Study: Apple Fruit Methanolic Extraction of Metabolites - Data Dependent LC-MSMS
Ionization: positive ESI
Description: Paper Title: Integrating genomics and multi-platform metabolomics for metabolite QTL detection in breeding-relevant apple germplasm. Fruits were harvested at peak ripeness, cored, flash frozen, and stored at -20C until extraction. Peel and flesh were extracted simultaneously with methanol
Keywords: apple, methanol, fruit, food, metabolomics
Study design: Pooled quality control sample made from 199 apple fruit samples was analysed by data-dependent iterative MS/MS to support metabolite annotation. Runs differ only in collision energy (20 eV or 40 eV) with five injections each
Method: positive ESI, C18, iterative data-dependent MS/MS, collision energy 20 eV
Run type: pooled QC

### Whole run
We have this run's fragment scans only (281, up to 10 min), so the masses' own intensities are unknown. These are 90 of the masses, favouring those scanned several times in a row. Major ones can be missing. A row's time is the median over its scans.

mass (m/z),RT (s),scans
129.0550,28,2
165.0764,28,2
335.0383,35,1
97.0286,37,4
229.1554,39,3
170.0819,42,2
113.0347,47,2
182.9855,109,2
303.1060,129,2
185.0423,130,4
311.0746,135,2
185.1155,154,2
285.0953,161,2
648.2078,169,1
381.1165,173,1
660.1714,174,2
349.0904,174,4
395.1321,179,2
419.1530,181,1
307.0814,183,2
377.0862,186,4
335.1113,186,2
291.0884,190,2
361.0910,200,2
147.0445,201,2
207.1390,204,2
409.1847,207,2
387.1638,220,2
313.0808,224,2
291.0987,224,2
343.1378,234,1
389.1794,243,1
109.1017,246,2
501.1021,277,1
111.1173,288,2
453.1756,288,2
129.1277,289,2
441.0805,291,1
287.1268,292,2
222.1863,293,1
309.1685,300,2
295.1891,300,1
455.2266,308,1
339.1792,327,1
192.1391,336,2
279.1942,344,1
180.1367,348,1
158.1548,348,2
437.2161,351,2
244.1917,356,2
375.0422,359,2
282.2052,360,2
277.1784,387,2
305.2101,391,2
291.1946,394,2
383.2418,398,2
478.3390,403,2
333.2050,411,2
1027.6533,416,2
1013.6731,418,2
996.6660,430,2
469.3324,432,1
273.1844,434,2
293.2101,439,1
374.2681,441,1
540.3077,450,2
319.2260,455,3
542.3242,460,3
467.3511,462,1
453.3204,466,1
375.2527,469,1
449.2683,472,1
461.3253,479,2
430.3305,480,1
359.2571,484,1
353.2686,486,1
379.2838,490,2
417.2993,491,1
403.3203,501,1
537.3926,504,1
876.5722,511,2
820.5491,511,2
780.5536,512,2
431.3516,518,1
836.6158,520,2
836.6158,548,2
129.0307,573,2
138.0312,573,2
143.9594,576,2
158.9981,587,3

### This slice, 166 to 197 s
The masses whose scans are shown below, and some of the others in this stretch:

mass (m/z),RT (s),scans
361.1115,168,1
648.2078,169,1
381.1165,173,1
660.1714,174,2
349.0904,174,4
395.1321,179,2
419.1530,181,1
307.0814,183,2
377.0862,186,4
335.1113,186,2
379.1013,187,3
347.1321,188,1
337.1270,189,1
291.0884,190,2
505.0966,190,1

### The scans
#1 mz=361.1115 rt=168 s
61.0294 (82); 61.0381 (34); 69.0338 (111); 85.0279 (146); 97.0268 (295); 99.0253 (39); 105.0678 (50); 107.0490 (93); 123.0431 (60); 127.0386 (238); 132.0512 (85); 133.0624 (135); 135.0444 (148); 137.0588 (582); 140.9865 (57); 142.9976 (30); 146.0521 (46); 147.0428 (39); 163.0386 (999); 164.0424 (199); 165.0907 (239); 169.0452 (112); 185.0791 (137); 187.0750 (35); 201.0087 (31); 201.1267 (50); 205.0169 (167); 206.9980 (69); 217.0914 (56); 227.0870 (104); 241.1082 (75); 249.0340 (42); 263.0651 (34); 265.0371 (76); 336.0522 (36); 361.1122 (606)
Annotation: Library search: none. No formula scored well. Mass differences fit C6H8O6 to 185.0791. By mass alone: 85.0279 C4H5O2+, 61.0294 C2H5O2+.

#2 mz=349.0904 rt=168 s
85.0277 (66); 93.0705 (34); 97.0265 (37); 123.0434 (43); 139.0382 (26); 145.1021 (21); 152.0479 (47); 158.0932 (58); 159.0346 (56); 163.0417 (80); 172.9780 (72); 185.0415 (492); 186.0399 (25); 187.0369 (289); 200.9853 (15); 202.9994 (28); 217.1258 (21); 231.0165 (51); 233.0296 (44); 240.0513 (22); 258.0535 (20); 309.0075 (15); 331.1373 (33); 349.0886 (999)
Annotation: C15H18NaO8+; most likely C15H18O8 as [M+Na]+. No structure assigned. Confidence 0.87.
Annotated peaks:
349.0886 C15H18NaO8+ precursor
233.0296 C8H9O8+ (C7H9Na lost)
187.0369 C9H8NaO3+ (C6H10O5 lost)
185.0415 C6H10NaO5+ (C9H8O3 lost)
145.1021 C11H13+
123.0434 C7H7O2+
97.0265 C3H6NaO2+
93.0705 C7H9+
85.0277 C4H5O2+
Ranked candidates for C15H18O8 [M+Na]+:
O=C(O)C=Cc1ccccc1OC1OC(CO)C(O)C(O)C1O (13%)
O=C(O)C=Cc1ccc(OC2OC(CO)C(O)C(O)C2O)cc1 (7%)
O=C(C=C(O)c1ccccc1)OC1OC(CO)C(O)C(O)C1O (6%)
none of these (74%)

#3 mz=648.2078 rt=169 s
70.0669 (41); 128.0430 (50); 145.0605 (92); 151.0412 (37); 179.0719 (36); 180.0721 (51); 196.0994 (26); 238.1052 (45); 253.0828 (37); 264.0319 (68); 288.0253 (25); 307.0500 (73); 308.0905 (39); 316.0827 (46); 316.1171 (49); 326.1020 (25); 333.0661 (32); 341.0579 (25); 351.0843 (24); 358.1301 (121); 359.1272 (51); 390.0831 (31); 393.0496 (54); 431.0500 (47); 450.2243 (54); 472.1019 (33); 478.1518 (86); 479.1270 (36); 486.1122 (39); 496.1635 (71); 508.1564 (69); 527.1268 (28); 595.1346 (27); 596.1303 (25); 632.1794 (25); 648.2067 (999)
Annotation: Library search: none. Candidate ion formulas, none certain: C30H30N7O10+ 0.15. By mass alone: 145.0605 C5H9N2O3+.

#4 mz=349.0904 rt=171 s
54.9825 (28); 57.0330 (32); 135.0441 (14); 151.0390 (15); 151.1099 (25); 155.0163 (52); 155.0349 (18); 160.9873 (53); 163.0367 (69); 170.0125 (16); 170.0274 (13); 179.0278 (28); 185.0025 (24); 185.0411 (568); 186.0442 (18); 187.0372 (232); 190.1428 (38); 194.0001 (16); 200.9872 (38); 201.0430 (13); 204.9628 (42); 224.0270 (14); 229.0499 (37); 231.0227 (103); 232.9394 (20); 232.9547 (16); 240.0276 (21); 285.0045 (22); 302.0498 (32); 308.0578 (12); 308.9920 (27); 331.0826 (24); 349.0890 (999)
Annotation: C15H18NaO8+; most likely C15H18O8 as [M+Na]+. No structure assigned.

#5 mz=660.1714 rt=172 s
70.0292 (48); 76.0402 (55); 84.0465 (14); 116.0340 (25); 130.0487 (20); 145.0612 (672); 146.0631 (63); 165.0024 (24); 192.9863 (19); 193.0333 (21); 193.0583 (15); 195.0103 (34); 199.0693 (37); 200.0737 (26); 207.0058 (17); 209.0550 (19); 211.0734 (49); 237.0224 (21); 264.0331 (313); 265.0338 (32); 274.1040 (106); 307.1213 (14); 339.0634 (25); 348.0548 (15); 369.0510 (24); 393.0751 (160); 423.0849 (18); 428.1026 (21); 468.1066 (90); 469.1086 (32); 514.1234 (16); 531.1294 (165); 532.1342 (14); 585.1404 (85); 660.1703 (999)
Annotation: Best ion formula, uncertain: C26H34N3O15S+. Confidence 0.68.
Annotated peaks:
660.1703 C26H34N3O15S+ precursor
585.1404 C24H29N2O13S+ (C2H5NO2 lost)
531.1294 C21H27N2O12S+ (C5H7NO3 lost)
468.1066 C19H22N3O9S+ (C7H12O6 lost)
393.0751 C17H17N2O7S+
274.1040 C10H16N3O6+
145.0612 C5H9N2O3+
76.0402 C2H6NO2+
70.0292 C3H4NO+
Ranked candidates for C26H33N3O15S [M+H]+:
NC(CCC(=O)NC(CSc1c(C=CC(=O)OC2CC(O)(C(=O)O)CC(O)C2O)ccc(O)c1O)C(=O)NCC(=O)O)C(=O)O (in silico) (6%)
NC(CCC(=O)NC(CSc1cc(C=CC(=O)OC2CC(O)(C(=O)O)CC(O)C2O)cc(O)c1O)C(=O)NCC(=O)O)C(=O)O (in silico) (4%)
none of these (90%)

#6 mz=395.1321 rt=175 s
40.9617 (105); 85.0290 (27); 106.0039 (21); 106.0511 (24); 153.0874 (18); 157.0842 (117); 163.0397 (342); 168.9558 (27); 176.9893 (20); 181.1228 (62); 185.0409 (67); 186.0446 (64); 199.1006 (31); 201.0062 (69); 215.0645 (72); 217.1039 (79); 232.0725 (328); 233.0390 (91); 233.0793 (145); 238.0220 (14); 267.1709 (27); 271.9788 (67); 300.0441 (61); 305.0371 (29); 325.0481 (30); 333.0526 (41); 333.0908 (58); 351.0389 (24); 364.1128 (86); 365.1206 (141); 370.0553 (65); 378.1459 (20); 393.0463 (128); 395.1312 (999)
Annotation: Likely Syringin, COc1cc(C=CCO)cc(OC)c1OC1OC(CO)C(O)C(O)C1O or a close isomer (C17H24O9, [M+Na]+). Confidence 0.76.
Annotated peaks:
395.1312 C17H24NaO9+ precursor
365.1206 C16H22NaO8+ (CH2O lost)
364.1128 C16H21NaO8+•
300.0441 C10H13NaO9+•
233.0793 C11H14NaO4+ (C6H10O5 lost)
232.0725 C11H13NaO4+•
217.1039 C8H18NaO5+ (C9H6O4 lost)
181.1228 C11H17O2+
163.0397 C9H7O3+
157.0842 C6H14NaO3+
85.0290 C4H5O2+
Ranked candidates for C17H24O9 [M+Na]+:
Syringin, COc1cc(C=CCO)cc(OC)c1OC1OC(CO)C(O)C(O)C1O (26%)
COc1cc(C=CCO)cc(CO)c1OC1OC(CO)C(O)C(O)C1O (8%)
none of these (66%)

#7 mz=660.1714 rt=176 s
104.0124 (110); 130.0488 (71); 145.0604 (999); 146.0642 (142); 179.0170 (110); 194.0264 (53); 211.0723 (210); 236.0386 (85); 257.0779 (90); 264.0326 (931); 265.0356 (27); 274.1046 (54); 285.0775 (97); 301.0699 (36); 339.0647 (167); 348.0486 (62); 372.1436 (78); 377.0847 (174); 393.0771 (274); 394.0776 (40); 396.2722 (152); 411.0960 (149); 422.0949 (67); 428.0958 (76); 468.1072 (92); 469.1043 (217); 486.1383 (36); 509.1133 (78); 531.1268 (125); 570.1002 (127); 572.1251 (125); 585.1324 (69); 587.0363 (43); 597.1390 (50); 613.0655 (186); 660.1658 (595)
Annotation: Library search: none. No formula scored well. Mass differences fit C5H7NO3 to 531.1268. By mass alone: 145.0604 C5H9N2O3+.

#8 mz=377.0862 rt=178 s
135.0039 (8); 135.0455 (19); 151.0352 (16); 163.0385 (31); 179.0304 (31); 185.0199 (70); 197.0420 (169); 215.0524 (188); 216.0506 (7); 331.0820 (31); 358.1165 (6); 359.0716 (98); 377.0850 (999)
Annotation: Best ion formula, uncertain: C16H18NaO9+. The call may need more than this one scan. Confidence 0.64.
Annotated peaks:
377.0850 C16H18NaO9+ precursor
215.0524 C7H12NaO6+ (C9H6O3 lost)
197.0420 C7H10NaO5+ (C9H8O4 lost)
163.0385 C9H7O3+

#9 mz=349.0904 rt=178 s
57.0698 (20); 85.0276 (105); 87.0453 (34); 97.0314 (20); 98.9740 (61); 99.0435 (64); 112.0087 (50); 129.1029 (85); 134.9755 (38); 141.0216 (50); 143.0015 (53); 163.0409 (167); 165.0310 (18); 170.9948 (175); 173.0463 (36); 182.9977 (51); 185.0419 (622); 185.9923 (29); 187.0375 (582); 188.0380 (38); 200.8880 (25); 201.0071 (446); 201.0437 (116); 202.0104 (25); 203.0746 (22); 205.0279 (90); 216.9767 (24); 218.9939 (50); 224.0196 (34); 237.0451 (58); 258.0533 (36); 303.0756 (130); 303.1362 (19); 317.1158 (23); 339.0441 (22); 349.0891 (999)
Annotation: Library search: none. No formula scored well. Mass differences fit C6H10O5 to 187.0375. By mass alone: 129.1029 C6H13N2O+.

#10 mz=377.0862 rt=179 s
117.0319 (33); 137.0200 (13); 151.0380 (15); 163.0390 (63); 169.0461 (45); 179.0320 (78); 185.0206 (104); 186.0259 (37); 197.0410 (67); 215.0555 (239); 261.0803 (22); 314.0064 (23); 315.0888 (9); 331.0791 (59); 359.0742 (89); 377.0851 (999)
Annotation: C16H18O9, [M+Na]+: Chlorogenic Acid or an isomer (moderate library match). O=C(C=Cc1ccc(O)c(O)c1)OC1CC(O)(C(=O)O)CC(O)C1O.
Annotated peaks:
377.0851 C16H18NaO9+ precursor
359.0742 C16H16NaO8+ (H2O lost)
215.0555 C9H11O6+ (C7H7NaO3 lost)
185.0206 C9H6NaO3+ (C7H12O6 lost)
179.0320 C7H8NaO4+ (C9H10O5 lost)
163.0390 C9H7O3+

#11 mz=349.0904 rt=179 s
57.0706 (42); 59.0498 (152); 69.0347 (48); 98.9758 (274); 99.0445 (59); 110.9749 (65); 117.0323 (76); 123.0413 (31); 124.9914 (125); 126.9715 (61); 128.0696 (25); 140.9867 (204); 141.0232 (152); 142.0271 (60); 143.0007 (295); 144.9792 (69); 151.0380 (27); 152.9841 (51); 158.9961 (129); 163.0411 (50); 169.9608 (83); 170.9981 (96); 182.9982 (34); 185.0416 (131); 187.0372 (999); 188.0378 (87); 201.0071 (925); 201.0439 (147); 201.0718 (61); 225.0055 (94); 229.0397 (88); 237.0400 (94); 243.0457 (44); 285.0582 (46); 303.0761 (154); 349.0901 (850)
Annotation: Ion formula C15H18NaO8+; adduct and structure open. A better scan would help confirm this. Some main peaks are unassigned, so the spectrum may be mixed.

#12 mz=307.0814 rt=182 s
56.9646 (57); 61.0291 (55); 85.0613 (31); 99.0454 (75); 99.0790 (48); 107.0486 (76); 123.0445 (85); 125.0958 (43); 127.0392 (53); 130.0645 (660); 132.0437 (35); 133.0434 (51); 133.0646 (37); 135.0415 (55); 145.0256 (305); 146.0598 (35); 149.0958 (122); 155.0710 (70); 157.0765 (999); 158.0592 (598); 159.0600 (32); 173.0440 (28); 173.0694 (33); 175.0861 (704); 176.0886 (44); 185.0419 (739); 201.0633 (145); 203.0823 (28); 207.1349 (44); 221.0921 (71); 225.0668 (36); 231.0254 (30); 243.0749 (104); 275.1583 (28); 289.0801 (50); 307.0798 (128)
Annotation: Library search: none. No formula scored well. By mass alone: 157.0765 C10H9N2+, 155.0710 C8H11O3+, 61.0291 C2H5O2+.

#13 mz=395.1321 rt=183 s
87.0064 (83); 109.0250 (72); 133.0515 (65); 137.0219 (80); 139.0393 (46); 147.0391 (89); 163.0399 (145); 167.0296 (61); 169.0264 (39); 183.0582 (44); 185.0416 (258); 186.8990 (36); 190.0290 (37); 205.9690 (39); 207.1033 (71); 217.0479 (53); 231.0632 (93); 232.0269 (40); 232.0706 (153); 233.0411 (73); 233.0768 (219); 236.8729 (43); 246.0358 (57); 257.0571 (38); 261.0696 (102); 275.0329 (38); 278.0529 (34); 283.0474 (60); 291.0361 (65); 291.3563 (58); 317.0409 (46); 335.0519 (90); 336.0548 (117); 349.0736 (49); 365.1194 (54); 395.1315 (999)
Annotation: Best ion formula, uncertain: C17H24NaO9+. A better scan would help confirm this.

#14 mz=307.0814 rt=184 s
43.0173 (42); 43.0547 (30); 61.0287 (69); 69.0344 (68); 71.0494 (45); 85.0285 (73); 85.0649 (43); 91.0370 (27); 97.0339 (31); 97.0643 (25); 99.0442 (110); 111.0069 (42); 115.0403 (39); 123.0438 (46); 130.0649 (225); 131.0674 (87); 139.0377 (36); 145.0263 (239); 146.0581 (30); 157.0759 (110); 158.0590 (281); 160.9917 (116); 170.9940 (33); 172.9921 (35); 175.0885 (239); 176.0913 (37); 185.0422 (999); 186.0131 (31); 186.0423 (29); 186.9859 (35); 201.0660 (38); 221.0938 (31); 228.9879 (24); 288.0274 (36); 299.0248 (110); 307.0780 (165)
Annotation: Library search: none. No formula scored well. Mass differences fit C6H10O5 to 145.0263. By mass alone: 157.0759 C10H9N2+, 130.0649 C9H8N+, 85.0285 C4H5O2+, 69.0344 C4H5O+, 61.0287 C2H5O2+. Commonly read as 130.0649 (indole methylene), though other structures fit.

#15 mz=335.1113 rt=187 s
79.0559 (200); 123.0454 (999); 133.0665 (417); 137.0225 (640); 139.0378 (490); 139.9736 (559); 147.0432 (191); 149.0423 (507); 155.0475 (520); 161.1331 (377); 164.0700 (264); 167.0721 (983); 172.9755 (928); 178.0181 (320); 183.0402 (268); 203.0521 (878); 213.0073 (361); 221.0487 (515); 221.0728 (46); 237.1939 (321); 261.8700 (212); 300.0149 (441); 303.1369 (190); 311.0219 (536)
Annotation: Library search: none. No formula scored well. Mass differences fit C6H12O6 to 155.0475. By mass alone: 161.1331 C12H17+.

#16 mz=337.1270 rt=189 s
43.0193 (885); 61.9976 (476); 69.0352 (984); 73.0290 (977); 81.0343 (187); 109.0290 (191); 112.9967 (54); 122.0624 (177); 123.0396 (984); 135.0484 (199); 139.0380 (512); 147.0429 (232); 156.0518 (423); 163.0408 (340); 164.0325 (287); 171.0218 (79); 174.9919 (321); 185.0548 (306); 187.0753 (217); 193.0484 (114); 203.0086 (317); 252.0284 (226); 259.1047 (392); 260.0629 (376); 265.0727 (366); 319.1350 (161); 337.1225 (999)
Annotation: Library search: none. No formula scored well. By mass alone: 109.0290 C6H5O2+, 81.0343 C5H5O+, 73.0290 C3H5O2+.

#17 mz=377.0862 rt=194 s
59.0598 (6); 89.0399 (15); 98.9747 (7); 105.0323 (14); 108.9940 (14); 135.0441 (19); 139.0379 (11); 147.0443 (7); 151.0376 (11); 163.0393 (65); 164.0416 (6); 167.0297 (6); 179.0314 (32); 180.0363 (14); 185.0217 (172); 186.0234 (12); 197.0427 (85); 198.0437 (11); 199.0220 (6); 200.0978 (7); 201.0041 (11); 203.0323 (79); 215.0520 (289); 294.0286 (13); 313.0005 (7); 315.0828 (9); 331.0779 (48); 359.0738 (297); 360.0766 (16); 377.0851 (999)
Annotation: Level 3: C16H18O9 | [M+Na]+ | Chlorogenic Acid or isomer | O=C(C=Cc1ccc(O)c(O)c1)OC1CC(O)(C(=O)O)CC(O)C1O. Class: Organic oxygen compounds / Organooxygen compounds.
Annotated peaks:
377.0851 C16H18NaO9+ precursor
359.0738 C16H16NaO8+ (H2O lost)
331.0779 C15H16NaO7+ (CH2O2 lost)
215.0520 C7H12NaO6+ (C9H6O3 lost)
203.0323 C9H8NaO4+ (C7H10O5 lost)
197.0427 C7H10NaO5+ (C9H8O4 lost)
185.0217 C9H6NaO3+ (C7H12O6 lost)
179.0314 C7H8NaO4+ (C9H10O5 lost)
163.0393 C9H7O3+
151.0376 C6H8NaO3+

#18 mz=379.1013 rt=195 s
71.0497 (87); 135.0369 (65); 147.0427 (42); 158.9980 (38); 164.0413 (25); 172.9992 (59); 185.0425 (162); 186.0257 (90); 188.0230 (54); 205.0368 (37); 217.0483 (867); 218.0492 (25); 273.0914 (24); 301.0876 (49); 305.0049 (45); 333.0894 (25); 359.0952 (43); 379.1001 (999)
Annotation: C16H20NaO9+; most likely C16H20O9 as [M+Na]+. No structure assigned. Confidence 0.83.
Annotated peaks:
379.1001 C16H20NaO9+ precursor
217.0483 C10H10NaO4+ (C6H10O5 lost)
185.0425 C6H10NaO5+ (C10H10O4 lost)
147.0427 C7H8NaO2+
71.0497 C4H7O+

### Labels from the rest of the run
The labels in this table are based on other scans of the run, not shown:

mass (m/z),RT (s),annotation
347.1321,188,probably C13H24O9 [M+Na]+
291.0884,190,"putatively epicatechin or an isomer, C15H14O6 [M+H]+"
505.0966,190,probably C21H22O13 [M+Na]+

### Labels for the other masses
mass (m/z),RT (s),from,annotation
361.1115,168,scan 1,not assigned
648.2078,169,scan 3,not assigned
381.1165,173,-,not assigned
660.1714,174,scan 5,tentatively C26H34N3O15S+
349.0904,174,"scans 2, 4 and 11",probably C15H18O8 [M+Na]+
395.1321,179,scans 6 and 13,"likely Syringin or an isomer, C17H24O9 [M+Na]+"
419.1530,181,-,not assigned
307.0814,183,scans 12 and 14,not assigned
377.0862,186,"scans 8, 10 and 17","tentatively Chlorogenic Acid or an isomer, C16H18O9 [M+Na]+"
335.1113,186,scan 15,not assigned
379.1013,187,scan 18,probably C16H20O9 [M+Na]+
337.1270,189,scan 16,not assigned